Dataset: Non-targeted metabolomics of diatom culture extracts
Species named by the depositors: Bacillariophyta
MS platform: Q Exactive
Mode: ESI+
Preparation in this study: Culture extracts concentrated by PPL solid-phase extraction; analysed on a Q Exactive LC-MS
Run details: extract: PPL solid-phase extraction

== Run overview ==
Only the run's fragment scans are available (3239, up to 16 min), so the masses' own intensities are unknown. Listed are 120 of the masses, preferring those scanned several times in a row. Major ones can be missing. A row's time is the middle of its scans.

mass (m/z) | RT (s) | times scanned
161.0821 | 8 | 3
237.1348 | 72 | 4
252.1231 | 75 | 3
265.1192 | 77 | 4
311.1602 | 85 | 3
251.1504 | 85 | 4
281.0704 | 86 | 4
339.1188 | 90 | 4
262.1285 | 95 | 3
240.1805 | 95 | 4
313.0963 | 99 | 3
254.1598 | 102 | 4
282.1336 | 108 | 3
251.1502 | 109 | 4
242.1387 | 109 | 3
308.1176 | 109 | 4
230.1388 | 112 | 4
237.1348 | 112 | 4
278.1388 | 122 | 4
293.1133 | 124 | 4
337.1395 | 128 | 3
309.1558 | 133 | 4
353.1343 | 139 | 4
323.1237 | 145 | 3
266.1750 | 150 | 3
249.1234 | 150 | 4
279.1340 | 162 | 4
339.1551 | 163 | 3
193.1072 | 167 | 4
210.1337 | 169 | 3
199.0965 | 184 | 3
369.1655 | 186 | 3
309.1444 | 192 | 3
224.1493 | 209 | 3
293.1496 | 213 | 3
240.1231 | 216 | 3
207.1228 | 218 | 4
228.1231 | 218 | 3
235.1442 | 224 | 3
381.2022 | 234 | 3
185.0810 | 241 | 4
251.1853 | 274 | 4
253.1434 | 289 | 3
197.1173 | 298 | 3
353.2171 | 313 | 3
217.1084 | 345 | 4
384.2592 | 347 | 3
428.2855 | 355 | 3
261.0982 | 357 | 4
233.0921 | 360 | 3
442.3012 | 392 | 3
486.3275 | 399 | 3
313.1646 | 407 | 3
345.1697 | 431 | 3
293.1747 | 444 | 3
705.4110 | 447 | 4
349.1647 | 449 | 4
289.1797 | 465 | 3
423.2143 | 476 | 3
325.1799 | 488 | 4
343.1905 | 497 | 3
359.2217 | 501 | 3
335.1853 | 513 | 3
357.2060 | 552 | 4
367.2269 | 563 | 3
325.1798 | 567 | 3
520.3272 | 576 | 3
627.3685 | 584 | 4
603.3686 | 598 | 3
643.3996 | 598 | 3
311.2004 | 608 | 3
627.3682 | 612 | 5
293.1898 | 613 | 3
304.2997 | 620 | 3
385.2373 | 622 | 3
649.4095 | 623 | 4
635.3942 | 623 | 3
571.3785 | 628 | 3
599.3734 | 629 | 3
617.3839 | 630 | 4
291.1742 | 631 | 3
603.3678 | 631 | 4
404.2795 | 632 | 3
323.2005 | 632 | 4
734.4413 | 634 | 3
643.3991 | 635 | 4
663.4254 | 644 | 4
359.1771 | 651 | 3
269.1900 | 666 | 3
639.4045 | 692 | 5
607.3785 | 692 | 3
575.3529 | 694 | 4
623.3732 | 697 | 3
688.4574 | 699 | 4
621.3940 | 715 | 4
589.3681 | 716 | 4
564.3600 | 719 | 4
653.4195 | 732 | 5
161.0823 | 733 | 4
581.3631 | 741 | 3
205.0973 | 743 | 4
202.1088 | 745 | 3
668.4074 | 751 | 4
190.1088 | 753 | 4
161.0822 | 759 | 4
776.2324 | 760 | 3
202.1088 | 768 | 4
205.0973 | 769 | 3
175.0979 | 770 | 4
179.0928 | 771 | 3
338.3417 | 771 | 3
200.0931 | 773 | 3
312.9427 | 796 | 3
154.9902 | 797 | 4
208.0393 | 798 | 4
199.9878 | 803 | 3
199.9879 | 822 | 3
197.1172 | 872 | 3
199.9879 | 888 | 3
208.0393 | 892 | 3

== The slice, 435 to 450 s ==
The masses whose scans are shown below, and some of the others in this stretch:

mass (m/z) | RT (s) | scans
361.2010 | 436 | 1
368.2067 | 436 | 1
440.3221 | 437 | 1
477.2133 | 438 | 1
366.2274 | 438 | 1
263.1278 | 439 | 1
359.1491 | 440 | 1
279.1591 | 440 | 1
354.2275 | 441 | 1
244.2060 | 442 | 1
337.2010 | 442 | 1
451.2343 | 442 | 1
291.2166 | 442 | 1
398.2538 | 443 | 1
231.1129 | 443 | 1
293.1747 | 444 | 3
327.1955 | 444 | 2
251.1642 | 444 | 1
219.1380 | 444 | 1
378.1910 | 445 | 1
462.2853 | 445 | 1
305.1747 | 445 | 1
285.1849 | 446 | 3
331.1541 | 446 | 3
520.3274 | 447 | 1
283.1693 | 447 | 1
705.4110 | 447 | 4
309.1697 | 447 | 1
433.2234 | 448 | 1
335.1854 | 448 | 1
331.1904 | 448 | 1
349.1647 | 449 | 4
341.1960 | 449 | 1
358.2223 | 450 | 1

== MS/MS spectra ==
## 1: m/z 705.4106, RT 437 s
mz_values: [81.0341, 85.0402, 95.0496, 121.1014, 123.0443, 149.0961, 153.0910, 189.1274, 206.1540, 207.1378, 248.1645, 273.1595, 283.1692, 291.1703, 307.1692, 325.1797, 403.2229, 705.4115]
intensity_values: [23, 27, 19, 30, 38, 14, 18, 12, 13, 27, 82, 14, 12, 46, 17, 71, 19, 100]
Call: By mass alone: 153.0910 C9H13O2+, 123.0443 C7H7O2+, 95.0496 C6H7O+. Formula candidates: C41H57N2O8+, score 0.15. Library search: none.

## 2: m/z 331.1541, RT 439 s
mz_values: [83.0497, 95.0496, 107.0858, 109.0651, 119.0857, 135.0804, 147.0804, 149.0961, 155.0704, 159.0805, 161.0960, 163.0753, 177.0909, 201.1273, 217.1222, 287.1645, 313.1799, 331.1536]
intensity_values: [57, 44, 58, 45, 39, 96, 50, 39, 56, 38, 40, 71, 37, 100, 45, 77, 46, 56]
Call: Ion formula C19H23O5+; adduct and structure open. (p = 1.00).
Assigned peaks:
  83.0497 C5H7O+
  95.0496 C6H7O+
  107.0858 C8H11+
  109.0651 C7H9O+
  119.0857 C9H11+
  147.0804 C10H11O+ loss of C9H12O4
  155.0704 C8H11O3+ loss of C11H12O2
  159.0805 C11H11O+ loss of C8H12O4
  161.0960 C11H13O+ loss of C8H10O4
  163.0753 C10H11O2+ loss of C9H12O3
  177.0909 C11H13O2+ loss of C8H10O3
  201.1273 C14H17O+ loss of C5H6O4
  217.1222 C14H17O2+ loss of C5H6O3
  287.1645 C18H23O3+ loss of CO2
  331.1536 C19H23O5+ precursor

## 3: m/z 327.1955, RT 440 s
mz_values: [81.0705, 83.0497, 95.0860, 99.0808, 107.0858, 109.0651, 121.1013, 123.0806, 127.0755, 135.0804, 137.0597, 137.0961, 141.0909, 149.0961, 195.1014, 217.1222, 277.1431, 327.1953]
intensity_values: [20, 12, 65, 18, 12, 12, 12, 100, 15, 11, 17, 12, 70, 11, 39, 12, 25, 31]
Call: Ion formula C21H27O3+; adduct and structure open. (p = 1.00).
Assigned peaks:
  81.0705 C6H9+
  83.0497 C5H7O+
  95.0860 C7H11+
  99.0808 C6H11O+
  107.0858 C8H11+
  109.0651 C7H9O+
  127.0755 C7H11O2+
  137.0597 C8H9O2+ loss of C13H18O
  137.0961 C9H13O+ loss of C12H14O2
  141.0909 C8H13O2+ loss of C13H14O
  195.1014 C11H15O3+ loss of C10H12
  217.1222 C14H17O2+ loss of C7H10O
  327.1953 C21H27O3+ precursor

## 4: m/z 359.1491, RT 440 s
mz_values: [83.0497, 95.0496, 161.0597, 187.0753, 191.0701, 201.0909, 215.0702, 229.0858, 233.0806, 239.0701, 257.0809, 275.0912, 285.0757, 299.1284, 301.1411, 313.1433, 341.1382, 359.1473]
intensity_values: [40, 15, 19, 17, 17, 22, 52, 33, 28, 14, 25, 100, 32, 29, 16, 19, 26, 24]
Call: Ion formula C20H23O6+; adduct and structure open. (p = 1.00).
Assigned peaks:
  83.0497 C5H7O+
  95.0496 C6H7O+
  161.0597 C10H9O2+ loss of C10H14O4
  187.0753 C12H11O2+ loss of C8H12O4
  191.0701 C11H11O3+ loss of C9H12O3
  201.0909 C13H13O2+ loss of C7H10O4
  215.0702 C13H11O3+ loss of C7H12O3
  229.0858 C14H13O3+ loss of C6H10O3
  233.0806 C13H13O4+ loss of C7H10O2
  239.0701 C15H11O3+ loss of C5H12O3
  257.0809 C15H13O4+ loss of C5H10O2
  275.0912 C15H15O5+ loss of C5H8O
  285.0757 C16H13O5+ loss of C4H10O
  299.1284 C18H19O4+ loss of C2H4O2
  313.1433 C19H21O4+ loss of CH2O2
  341.1382 C20H21O5+ loss of H2O
  359.1473 C20H23O6+ precursor

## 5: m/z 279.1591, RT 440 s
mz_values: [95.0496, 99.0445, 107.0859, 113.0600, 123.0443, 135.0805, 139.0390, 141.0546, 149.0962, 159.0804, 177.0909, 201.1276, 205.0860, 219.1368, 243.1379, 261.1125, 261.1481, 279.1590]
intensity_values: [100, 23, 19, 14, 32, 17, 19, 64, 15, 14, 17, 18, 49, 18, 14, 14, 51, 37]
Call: Ion formula C16H23O4+; adduct and structure open. (p = 1.00).
Assigned peaks:
  95.0496 C6H7O+ loss of C10H16O3
  99.0445 C5H7O2+ loss of C11H16O2
  107.0859 C8H11+ loss of C8H12O4
  113.0600 C6H9O2+ loss of C10H14O2
  123.0443 C7H7O2+ loss of C9H16O2
  139.0390 C7H7O3+ loss of C9H16O
  141.0546 C7H9O3+ loss of C9H14O
  159.0804 C11H11O+ loss of C5H12O3
  177.0909 C11H13O2+ loss of C5H10O2
  201.1276 C14H17O+ loss of C2H6O3
  205.0860 C12H13O3+ loss of C4H10O
  243.1379 C16H19O2+ loss of 2 H2O
  261.1481 C16H21O3+ loss of H2O
  279.1590 C16H23O4+ precursor

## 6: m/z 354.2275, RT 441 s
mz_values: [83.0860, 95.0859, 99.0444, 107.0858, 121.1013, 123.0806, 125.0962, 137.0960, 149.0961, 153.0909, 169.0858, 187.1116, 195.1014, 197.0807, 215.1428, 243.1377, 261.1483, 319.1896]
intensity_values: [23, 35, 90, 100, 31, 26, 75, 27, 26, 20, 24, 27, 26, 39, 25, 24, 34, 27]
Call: Ion formula C19H32NO5+; adduct and structure open. (p = 1.00).
Assigned peaks:
  83.0860 C6H11+
  95.0859 C7H11+
  99.0444 C5H7O2+
  107.0858 C8H11+
  125.0962 C8H13O+
  137.0960 C9H13O+
  153.0909 C9H13O2+
  169.0858 C9H13O3+ loss of C10H19NO2
  187.1116 C13H15O+
  195.1014 C11H15O3+ loss of C8H17NO2
  197.0807 C10H13O4+ loss of C9H19NO
  243.1377 C16H19O2+
  261.1483 C16H21O3+
  319.1896 C19H27O4+ loss of H2O + NH3

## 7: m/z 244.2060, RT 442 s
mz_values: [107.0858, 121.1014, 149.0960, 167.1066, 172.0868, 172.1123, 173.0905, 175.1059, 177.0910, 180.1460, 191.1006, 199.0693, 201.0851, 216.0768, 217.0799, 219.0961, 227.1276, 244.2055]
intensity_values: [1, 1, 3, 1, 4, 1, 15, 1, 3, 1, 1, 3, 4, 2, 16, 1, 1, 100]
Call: No formula scored well. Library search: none.

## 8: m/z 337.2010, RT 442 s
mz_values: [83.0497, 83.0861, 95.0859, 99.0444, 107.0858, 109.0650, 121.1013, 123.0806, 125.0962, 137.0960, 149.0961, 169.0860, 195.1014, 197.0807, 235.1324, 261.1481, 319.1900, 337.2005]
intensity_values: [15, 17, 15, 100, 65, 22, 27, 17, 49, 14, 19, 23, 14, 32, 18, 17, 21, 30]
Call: Ion formula C19H29O5+; adduct and structure open. (p = 0.99).
Assigned peaks:
  83.0497 C5H7O+
  83.0861 C6H11+
  95.0859 C7H11+
  99.0444 C5H7O2+
  107.0858 C8H11+
  109.0650 C7H9O+
  125.0962 C8H13O+
  137.0960 C9H13O+
  169.0860 C9H13O3+ loss of C10H16O2
  195.1014 C11H15O3+ loss of C8H14O2
  197.0807 C10H13O4+ loss of C9H16O
  235.1324 C14H19O3+ loss of C5H10O2
  261.1481 C16H21O3+ loss of C3H8O2
  319.1900 C19H27O4+ loss of H2O
  337.2005 C19H29O5+ precursor

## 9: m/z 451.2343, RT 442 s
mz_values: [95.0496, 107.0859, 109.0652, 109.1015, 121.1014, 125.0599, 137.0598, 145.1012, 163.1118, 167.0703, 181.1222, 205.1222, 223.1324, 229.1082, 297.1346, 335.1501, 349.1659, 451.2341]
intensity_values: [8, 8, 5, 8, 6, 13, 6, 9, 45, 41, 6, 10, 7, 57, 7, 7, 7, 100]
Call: Tentative composition C25H31N4O4+. This ion alone may not settle the call. (p = 0.69).
Assigned peaks:
  95.0496 C6H7O+
  107.0859 C8H11+
  109.0652 C7H9O+
  109.1015 C8H13+
  125.0599 C7H9O2+
  137.0598 C8H9O2+
  163.1118 C11H15O+
  167.0703 C9H11O3+
  181.1222 C11H17O2+
  205.1222 C13H17O2+
  223.1324 C13H19O3+
  229.1082 C12H13N4O+
  297.1346 C16H17N4O2+ loss of C9H14O2
  335.1501 C19H19N4O2+ loss of C6H12O2
  349.1659 C20H21N4O2+ loss of C5H10O2
  451.2341 C25H31N4O4+ precursor

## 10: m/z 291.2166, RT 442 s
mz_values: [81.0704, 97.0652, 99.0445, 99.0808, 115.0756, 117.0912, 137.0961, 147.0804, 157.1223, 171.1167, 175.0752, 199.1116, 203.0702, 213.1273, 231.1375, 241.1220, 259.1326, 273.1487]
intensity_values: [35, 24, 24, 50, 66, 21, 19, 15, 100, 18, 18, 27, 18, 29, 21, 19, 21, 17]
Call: C15H31O5+; most likely C15H30O5 as [M+H]+. No structure assigned. (p = 0.80).
Assigned peaks:
  81.0704 C6H9+
  97.0652 C6H9O+
  99.0445 C5H7O2+
  99.0808 C6H11O+ loss of C9H20O4
  115.0756 C6H11O2+ loss of C9H20O3
  117.0912 C6H13O2+ loss of C9H18O3
  137.0961 C9H13O+
  147.0804 C10H11O+
  157.1223 C9H17O2+ loss of C6H14O3

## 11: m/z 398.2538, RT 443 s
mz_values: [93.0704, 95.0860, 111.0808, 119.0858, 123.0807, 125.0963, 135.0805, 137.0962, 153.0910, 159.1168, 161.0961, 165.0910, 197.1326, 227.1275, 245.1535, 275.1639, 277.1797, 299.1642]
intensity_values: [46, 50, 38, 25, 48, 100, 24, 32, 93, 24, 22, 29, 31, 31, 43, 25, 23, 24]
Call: C21H36NO6+; most likely C21H32O6 as [M+NH4]+. No structure assigned. (p = 0.99).
Assigned peaks:
  93.0704 C7H9+
  95.0860 C7H11+
  111.0808 C7H11O+
  119.0858 C9H11+
  125.0963 C8H13O+
  137.0962 C9H13O+
  153.0910 C9H13O2+
  159.1168 C12H15+
  161.0961 C11H13O+
  165.0910 C10H13O2+
  197.1326 C15H17+
  227.1275 C12H19O4+ loss of C9H17NO2
  277.1797 C17H25O3+ loss of C4H11NO3
  299.1642 C19H23O3+

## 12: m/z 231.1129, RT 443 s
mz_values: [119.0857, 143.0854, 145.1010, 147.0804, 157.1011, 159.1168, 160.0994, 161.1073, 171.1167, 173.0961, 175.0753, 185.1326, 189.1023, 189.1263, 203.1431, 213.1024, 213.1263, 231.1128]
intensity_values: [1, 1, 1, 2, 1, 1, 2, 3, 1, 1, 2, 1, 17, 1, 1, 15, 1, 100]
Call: C13H15N2O2+; most likely C13H14N2O2 as [M+H]+. No structure assigned. (p = 0.96).
Assigned peaks:
  119.0857 C9H11+ loss of C4H4N2O2
  143.0854 C11H11+ loss of C2H4N2O2
  147.0804 C10H11O+ loss of C3H4N2O
  157.1011 C12H13+ loss of CH2N2O2
  159.1168 C12H15+ loss of CN2O2
  161.1073 C10H13N2+ loss of C3H2O2
  173.0961 C12H13O+ loss of CH2N2O
  175.0753 C11H11O2+ loss of C2H4N2
  189.1023 C11H13N2O+ loss of C2H2O
  213.1024 C13H13N2O+ loss of H2O
  231.1128 C13H15N2O2+ precursor

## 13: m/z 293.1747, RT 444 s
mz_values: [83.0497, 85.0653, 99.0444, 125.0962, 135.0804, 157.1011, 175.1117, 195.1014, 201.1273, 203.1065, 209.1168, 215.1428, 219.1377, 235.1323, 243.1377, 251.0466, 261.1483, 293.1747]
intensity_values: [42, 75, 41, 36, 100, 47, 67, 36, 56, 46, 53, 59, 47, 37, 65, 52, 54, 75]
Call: Ion formula C17H25O4+; adduct and structure open. (p = 1.00).
Assigned peaks:
  83.0497 C5H7O+
  85.0653 C5H9O+
  99.0444 C5H7O2+ loss of C12H18O2
  125.0962 C8H13O+ loss of C9H12O3
  157.1011 C12H13+ loss of C5H12O4
  175.1117 C12H15O+ loss of C5H10O3
  195.1014 C11H15O3+ loss of C6H10O
  201.1273 C14H17O+ loss of C3H8O3
  203.1065 C13H15O2+ loss of C4H10O2
  209.1168 C12H17O3+ loss of C5H8O
  215.1428 C15H19O+ loss of C2H6O3
  219.1377 C14H19O2+ loss of C3H6O2
  235.1323 C14H19O3+ loss of C3H6O
  243.1377 C16H19O2+
  261.1483 C16H21O3+ loss of CH4O
  293.1747 C17H25O4+ precursor

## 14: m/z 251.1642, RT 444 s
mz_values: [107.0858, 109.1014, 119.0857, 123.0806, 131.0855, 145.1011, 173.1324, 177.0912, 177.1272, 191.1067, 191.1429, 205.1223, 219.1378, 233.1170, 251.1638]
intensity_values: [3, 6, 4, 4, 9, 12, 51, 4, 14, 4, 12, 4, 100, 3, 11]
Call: C15H23O3+; most likely C15H22O3 as [M+H]+. No structure assigned. (p = 0.92).
Assigned peaks:
  109.1014 C8H13+ loss of C7H10O3
  119.0857 C9H11+ loss of C6H12O3
  131.0855 C10H11+ loss of C5H12O3
  173.1324 C13H17+ loss of C2H6O3
  177.0912 C11H13O2+ loss of C4H10O
  177.1272 C12H17O+ loss of C3H6O2
  191.1429 C13H19O+ loss of C2H4O2
  219.1378 C14H19O2+ loss of CH4O
  251.1638 C15H23O3+ precursor

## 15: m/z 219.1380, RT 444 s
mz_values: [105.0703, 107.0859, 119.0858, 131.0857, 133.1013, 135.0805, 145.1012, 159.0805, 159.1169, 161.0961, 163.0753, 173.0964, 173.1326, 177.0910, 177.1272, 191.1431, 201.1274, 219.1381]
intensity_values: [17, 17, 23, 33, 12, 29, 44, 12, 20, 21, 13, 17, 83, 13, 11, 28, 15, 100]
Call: Ion formula C14H19O2+; adduct and structure open. (p = 1.00).
Assigned peaks:
  105.0703 C8H9+ loss of C6H10O2
  107.0859 C8H11+ loss of C6H8O2
  119.0858 C9H11+ loss of C5H8O2
  131.0857 C10H11+ loss of C4H8O2
  159.0805 C11H11O+ loss of C3H8O
  159.1169 C12H15+ loss of C2H4O2
  161.0961 C11H13O+ loss of C3H6O
  163.0753 C10H11O2+ loss of C4H8
  173.0964 C12H13O+ loss of C2H6O
  173.1326 C13H17+ loss of CH2O2
  177.0910 C11H13O2+ loss of C3H6
  177.1272 C12H17O+ loss of C2H2O
  191.1431 C13H19O+ loss of CO
  201.1274 C14H17O+ loss of H2O
  219.1381 C14H19O2+ precursor

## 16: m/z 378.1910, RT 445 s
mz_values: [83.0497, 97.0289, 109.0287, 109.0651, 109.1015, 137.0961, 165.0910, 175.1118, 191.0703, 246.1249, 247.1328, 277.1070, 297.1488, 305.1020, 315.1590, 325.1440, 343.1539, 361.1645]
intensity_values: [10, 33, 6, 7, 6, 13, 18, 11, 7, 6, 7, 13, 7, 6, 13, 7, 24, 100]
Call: C20H28NO6+; most likely C20H24O6 as [M+NH4]+. No structure assigned. (p = 0.99).
Assigned peaks:
  83.0497 C5H7O+
  97.0289 C5H5O2+
  109.0287 C6H5O2+
  109.0651 C7H9O+
  109.1015 C8H13+
  137.0961 C9H13O+
  165.0910 C10H13O2+
  175.1118 C12H15O+
  191.0703 C11H11O3+ loss of C9H17NO3
  247.1328 C15H19O3+ loss of C5H9NO3
  277.1070 C15H17O5+ loss of C5H11NO
  297.1488 C19H21O3+
  305.1020 C16H17O6+ loss of C4H11N
  315.1590 C19H23O4+ loss of CH5NO2
  325.1440 C20H21O4+ loss of 2 H2O + NH3
  343.1539 C20H23O5+ loss of H2O + NH3
  361.1645 C20H25O6+ loss of NH3

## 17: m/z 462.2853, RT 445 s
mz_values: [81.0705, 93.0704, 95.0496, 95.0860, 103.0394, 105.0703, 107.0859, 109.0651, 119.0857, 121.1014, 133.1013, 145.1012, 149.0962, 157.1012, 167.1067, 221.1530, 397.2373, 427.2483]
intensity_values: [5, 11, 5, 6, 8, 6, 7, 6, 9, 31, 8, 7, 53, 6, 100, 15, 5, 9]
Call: C26H40NO6+; most likely C26H36O6 as [M+NH4]+. No structure assigned. (p = 0.96).
Assigned peaks:
  81.0705 C6H9+
  93.0704 C7H9+
  95.0496 C6H7O+
  95.0860 C7H11+
  103.0394 C4H7O3+
  105.0703 C8H9+
  107.0859 C8H11+
  109.0651 C7H9O+
  119.0857 C9H11+
  157.1012 C12H13+
  167.1067 C10H15O2+
  221.1530 C14H21O2+
  397.2373 C25H33O4+
  427.2483 C26H35O5+ loss of H2O + NH3

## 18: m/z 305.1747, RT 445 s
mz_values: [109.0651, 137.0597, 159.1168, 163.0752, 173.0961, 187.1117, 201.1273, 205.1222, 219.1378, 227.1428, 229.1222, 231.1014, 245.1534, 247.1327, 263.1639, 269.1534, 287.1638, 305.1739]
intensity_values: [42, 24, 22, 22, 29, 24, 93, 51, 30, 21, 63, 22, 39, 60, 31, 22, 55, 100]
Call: Ion formula C18H25O4+; adduct and structure open. (p = 1.00).
Assigned peaks:
  109.0651 C7H9O+ loss of C11H16O3
  137.0597 C8H9O2+ loss of C10H16O2
  159.1168 C12H15+ loss of C6H10O4
  163.0752 C10H11O2+ loss of C8H14O2
  173.0961 C12H13O+ loss of C6H12O3
  187.1117 C13H15O+ loss of C5H10O3
  201.1273 C14H17O+ loss of C4H8O3
  205.1222 C13H17O2+ loss of C5H8O2
  219.1378 C14H19O2+ loss of C4H6O2
  227.1428 C16H19O+ loss of C2H6O3
  229.1222 C15H17O2+ loss of C3H8O2
  231.1014 C14H15O3+ loss of C4H10O
  245.1534 C16H21O2+ loss of C2H4O2
  247.1327 C15H19O3+ loss of C3H6O
  263.1639 C16H23O3+ loss of C2H2O
  269.1534 C18H21O2+ loss of 2 H2O
  287.1638 C18H23O3+ loss of H2O
  305.1739 C18H25O4+ precursor

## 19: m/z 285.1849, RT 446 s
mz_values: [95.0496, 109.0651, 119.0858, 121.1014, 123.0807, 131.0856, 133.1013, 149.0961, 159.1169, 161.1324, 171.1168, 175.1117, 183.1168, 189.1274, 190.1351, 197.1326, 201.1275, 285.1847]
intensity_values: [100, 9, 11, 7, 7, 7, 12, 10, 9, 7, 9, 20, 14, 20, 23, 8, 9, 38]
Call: Ion formula C19H25O2+; adduct and structure open. (p = 1.00).
Assigned peaks:
  95.0496 C6H7O+ loss of C13H18O
  109.0651 C7H9O+ loss of C12H16O
  119.0858 C9H11+ loss of C10H14O2
  131.0856 C10H11+ loss of C9H14O2
  159.1169 C12H15+ loss of C7H10O2
  161.1324 C12H17+ loss of C7H8O2
  171.1168 C13H15+ loss of C6H10O2
  175.1117 C12H15O+ loss of C7H10O
  183.1168 C14H15+ loss of C5H10O2
  189.1274 C13H17O+ loss of C6H8O
  190.1351 C13H18O+•
  197.1326 C15H17+ loss of C4H8O2
  201.1275 C14H17O+ loss of C5H8O
  285.1847 C19H25O2+ precursor

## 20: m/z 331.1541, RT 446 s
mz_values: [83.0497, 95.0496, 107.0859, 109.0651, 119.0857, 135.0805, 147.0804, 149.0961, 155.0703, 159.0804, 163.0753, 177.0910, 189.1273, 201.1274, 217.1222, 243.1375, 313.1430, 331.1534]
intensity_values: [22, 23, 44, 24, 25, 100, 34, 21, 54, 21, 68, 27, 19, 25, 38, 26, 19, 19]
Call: Ion formula C19H23O5+; adduct and structure open. (p = 1.00).
Assigned peaks:
  83.0497 C5H7O+
  95.0496 C6H7O+
  107.0859 C8H11+
  109.0651 C7H9O+
  119.0857 C9H11+
  147.0804 C10H11O+ loss of C9H12O4
  155.0703 C8H11O3+ loss of C11H12O2
  159.0804 C11H11O+ loss of C8H12O4
  163.0753 C10H11O2+ loss of C9H12O3
  177.0910 C11H13O2+ loss of C8H10O3
  189.1273 C13H17O+ loss of C6H6O4
  201.1274 C14H17O+ loss of C5H6O4
  217.1222 C14H17O2+ loss of C5H6O3
  243.1375 C16H19O2+ loss of C3H4O3
  313.1430 C19H21O4+ loss of H2O
  331.1534 C19H23O5+ precursor

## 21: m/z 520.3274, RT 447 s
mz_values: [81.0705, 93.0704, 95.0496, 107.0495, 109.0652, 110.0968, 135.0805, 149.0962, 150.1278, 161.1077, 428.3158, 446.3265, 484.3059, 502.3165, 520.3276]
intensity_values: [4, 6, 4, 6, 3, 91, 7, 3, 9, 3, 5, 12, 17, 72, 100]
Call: Ion formula C29H46NO7+; adduct and structure open. (p = 0.94).
Assigned peaks:
  93.0704 C7H9+
  95.0496 C6H7O+
  107.0495 C7H7O+
  110.0968 C7H12N+
  150.1278 C10H16N+
  428.3158 C27H42NO3+ loss of C2H4O4
  446.3265 C27H44NO4+ loss of C2H2O3
  484.3059 C29H42NO5+ loss of 2 H2O
  502.3165 C29H44NO6+ loss of H2O
  520.3276 C29H46NO7+ precursor

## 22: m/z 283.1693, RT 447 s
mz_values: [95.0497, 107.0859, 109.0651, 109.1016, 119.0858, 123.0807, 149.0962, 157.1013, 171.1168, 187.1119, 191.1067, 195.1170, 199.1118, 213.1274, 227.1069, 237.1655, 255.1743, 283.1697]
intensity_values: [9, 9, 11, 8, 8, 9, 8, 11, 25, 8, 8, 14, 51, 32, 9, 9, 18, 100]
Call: Ion formula C19H23O2+; adduct and structure open. (p = 1.00).
Assigned peaks:
  95.0497 C6H7O+ loss of C13H16O
  107.0859 C8H11+ loss of C11H12O2
  109.0651 C7H9O+ loss of C12H14O
  109.1016 C8H13+ loss of C11H10O2
  119.0858 C9H11+ loss of C10H12O2
  157.1013 C12H13+ loss of C7H10O2
  171.1168 C13H15+ loss of C6H8O2
  187.1119 C13H15O+ loss of C6H8O
  191.1067 C12H15O2+ loss of C7H8
  195.1170 C15H15+ loss of C4H8O2
  199.1118 C14H15O+ loss of C5H8O
  213.1274 C15H17O+ loss of C4H6O
  227.1069 C15H15O2+ loss of C4H8
  255.1743 C18H23O+ loss of CO
  283.1697 C19H23O2+ precursor

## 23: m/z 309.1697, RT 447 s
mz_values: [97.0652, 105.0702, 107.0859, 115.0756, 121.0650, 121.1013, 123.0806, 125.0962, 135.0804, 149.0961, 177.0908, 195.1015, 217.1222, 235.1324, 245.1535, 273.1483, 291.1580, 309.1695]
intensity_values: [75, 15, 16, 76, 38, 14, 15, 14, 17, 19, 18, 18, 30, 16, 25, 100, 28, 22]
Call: Ion formula C17H25O5+; adduct and structure open. (p = 0.99).
Assigned peaks:
  97.0652 C6H9O+
  105.0702 C8H9+
  107.0859 C8H11+
  115.0756 C6H11O2+ loss of C11H14O3
  121.0650 C8H9O+ loss of C9H16O4
  125.0962 C8H13O+ loss of C9H12O4
  177.0908 C11H13O2+ loss of C6H12O3
  195.1015 C11H15O3+ loss of C6H10O2
  217.1222 C14H17O2+ loss of C3H8O3
  235.1324 C14H19O3+ loss of C3H6O2
  245.1535 C16H21O2+ loss of CH2O2 + H2O
  273.1483 C17H21O3+ loss of 2 H2O
  309.1695 C17H25O5+ precursor

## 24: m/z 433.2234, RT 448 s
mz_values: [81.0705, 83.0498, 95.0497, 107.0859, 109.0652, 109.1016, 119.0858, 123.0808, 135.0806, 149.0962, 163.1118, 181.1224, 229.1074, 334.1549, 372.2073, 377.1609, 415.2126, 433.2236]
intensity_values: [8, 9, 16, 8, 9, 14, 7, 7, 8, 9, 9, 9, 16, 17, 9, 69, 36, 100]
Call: C25H29N4O3+; most likely C25H28N4O3 as [M+H]+. No structure assigned. (p = 0.84).
Assigned peaks:
  81.0705 C6H9+
  83.0498 C5H7O+
  95.0497 C6H7O+
  107.0859 C8H11+
  109.0652 C7H9O+
  109.1016 C8H13+
  119.0858 C9H11+
  163.1118 C11H15O+
  181.1224 C11H17O2+
  334.1549 C20H20N3O2+ loss of C5H9NO
  372.2073 C24H26N3O+ loss of CH3NO2
  377.1609 C21H21N4O3+ loss of C4H8
  415.2126 C25H27N4O2+ loss of H2O
  433.2236 C25H29N4O3+ precursor

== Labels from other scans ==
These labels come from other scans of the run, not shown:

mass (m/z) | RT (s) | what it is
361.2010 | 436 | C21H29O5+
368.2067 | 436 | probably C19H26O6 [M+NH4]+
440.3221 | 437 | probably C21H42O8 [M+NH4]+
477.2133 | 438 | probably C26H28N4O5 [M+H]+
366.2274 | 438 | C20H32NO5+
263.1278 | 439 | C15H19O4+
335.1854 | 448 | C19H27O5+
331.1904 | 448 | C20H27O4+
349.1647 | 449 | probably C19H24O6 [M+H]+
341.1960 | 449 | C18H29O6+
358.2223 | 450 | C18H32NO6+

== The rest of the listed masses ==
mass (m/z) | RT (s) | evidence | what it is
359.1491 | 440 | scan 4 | C20H23O6+
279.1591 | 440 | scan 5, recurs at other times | C16H23O4+ (perhaps background, or a peak's tail)
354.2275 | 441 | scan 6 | C19H32NO5+
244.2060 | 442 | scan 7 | not assigned
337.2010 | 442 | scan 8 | C19H29O5+
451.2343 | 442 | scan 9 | tentatively C25H31N4O4+
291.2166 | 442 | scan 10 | probably C15H30O5 [M+H]+
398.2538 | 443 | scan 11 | probably C21H32O6 [M+NH4]+
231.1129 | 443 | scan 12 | probably C13H14N2O2 [M+H]+
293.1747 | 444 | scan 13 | C17H25O4+
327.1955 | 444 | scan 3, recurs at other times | C21H27O3+ (perhaps background, or a peak's tail)
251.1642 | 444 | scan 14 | probably C15H22O3 [M+H]+
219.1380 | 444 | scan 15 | C14H19O2+
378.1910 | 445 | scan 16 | probably C20H24O6 [M+NH4]+
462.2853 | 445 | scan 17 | probably C26H36O6 [M+NH4]+
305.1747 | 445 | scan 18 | C18H25O4+
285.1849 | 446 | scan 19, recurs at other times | C19H25O2+ (perhaps background, or a peak's tail)
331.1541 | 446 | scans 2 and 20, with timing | probably [M+H-H2O]+ of the molecule that gives 349.1647 (C19H24O6)
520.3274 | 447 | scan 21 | C29H46NO7+
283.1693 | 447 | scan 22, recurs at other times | C19H23O2+ (perhaps background, or a peak's tail)
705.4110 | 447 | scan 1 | not assigned
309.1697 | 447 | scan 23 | C17H25O5+
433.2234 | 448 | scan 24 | probably C25H28N4O3 [M+H]+

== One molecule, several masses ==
- At 449 s, 2 masses probably come from one molecule, C19H24O6: 349.1647 [M+H]+ and 331.1541 [M+H-H2O]+.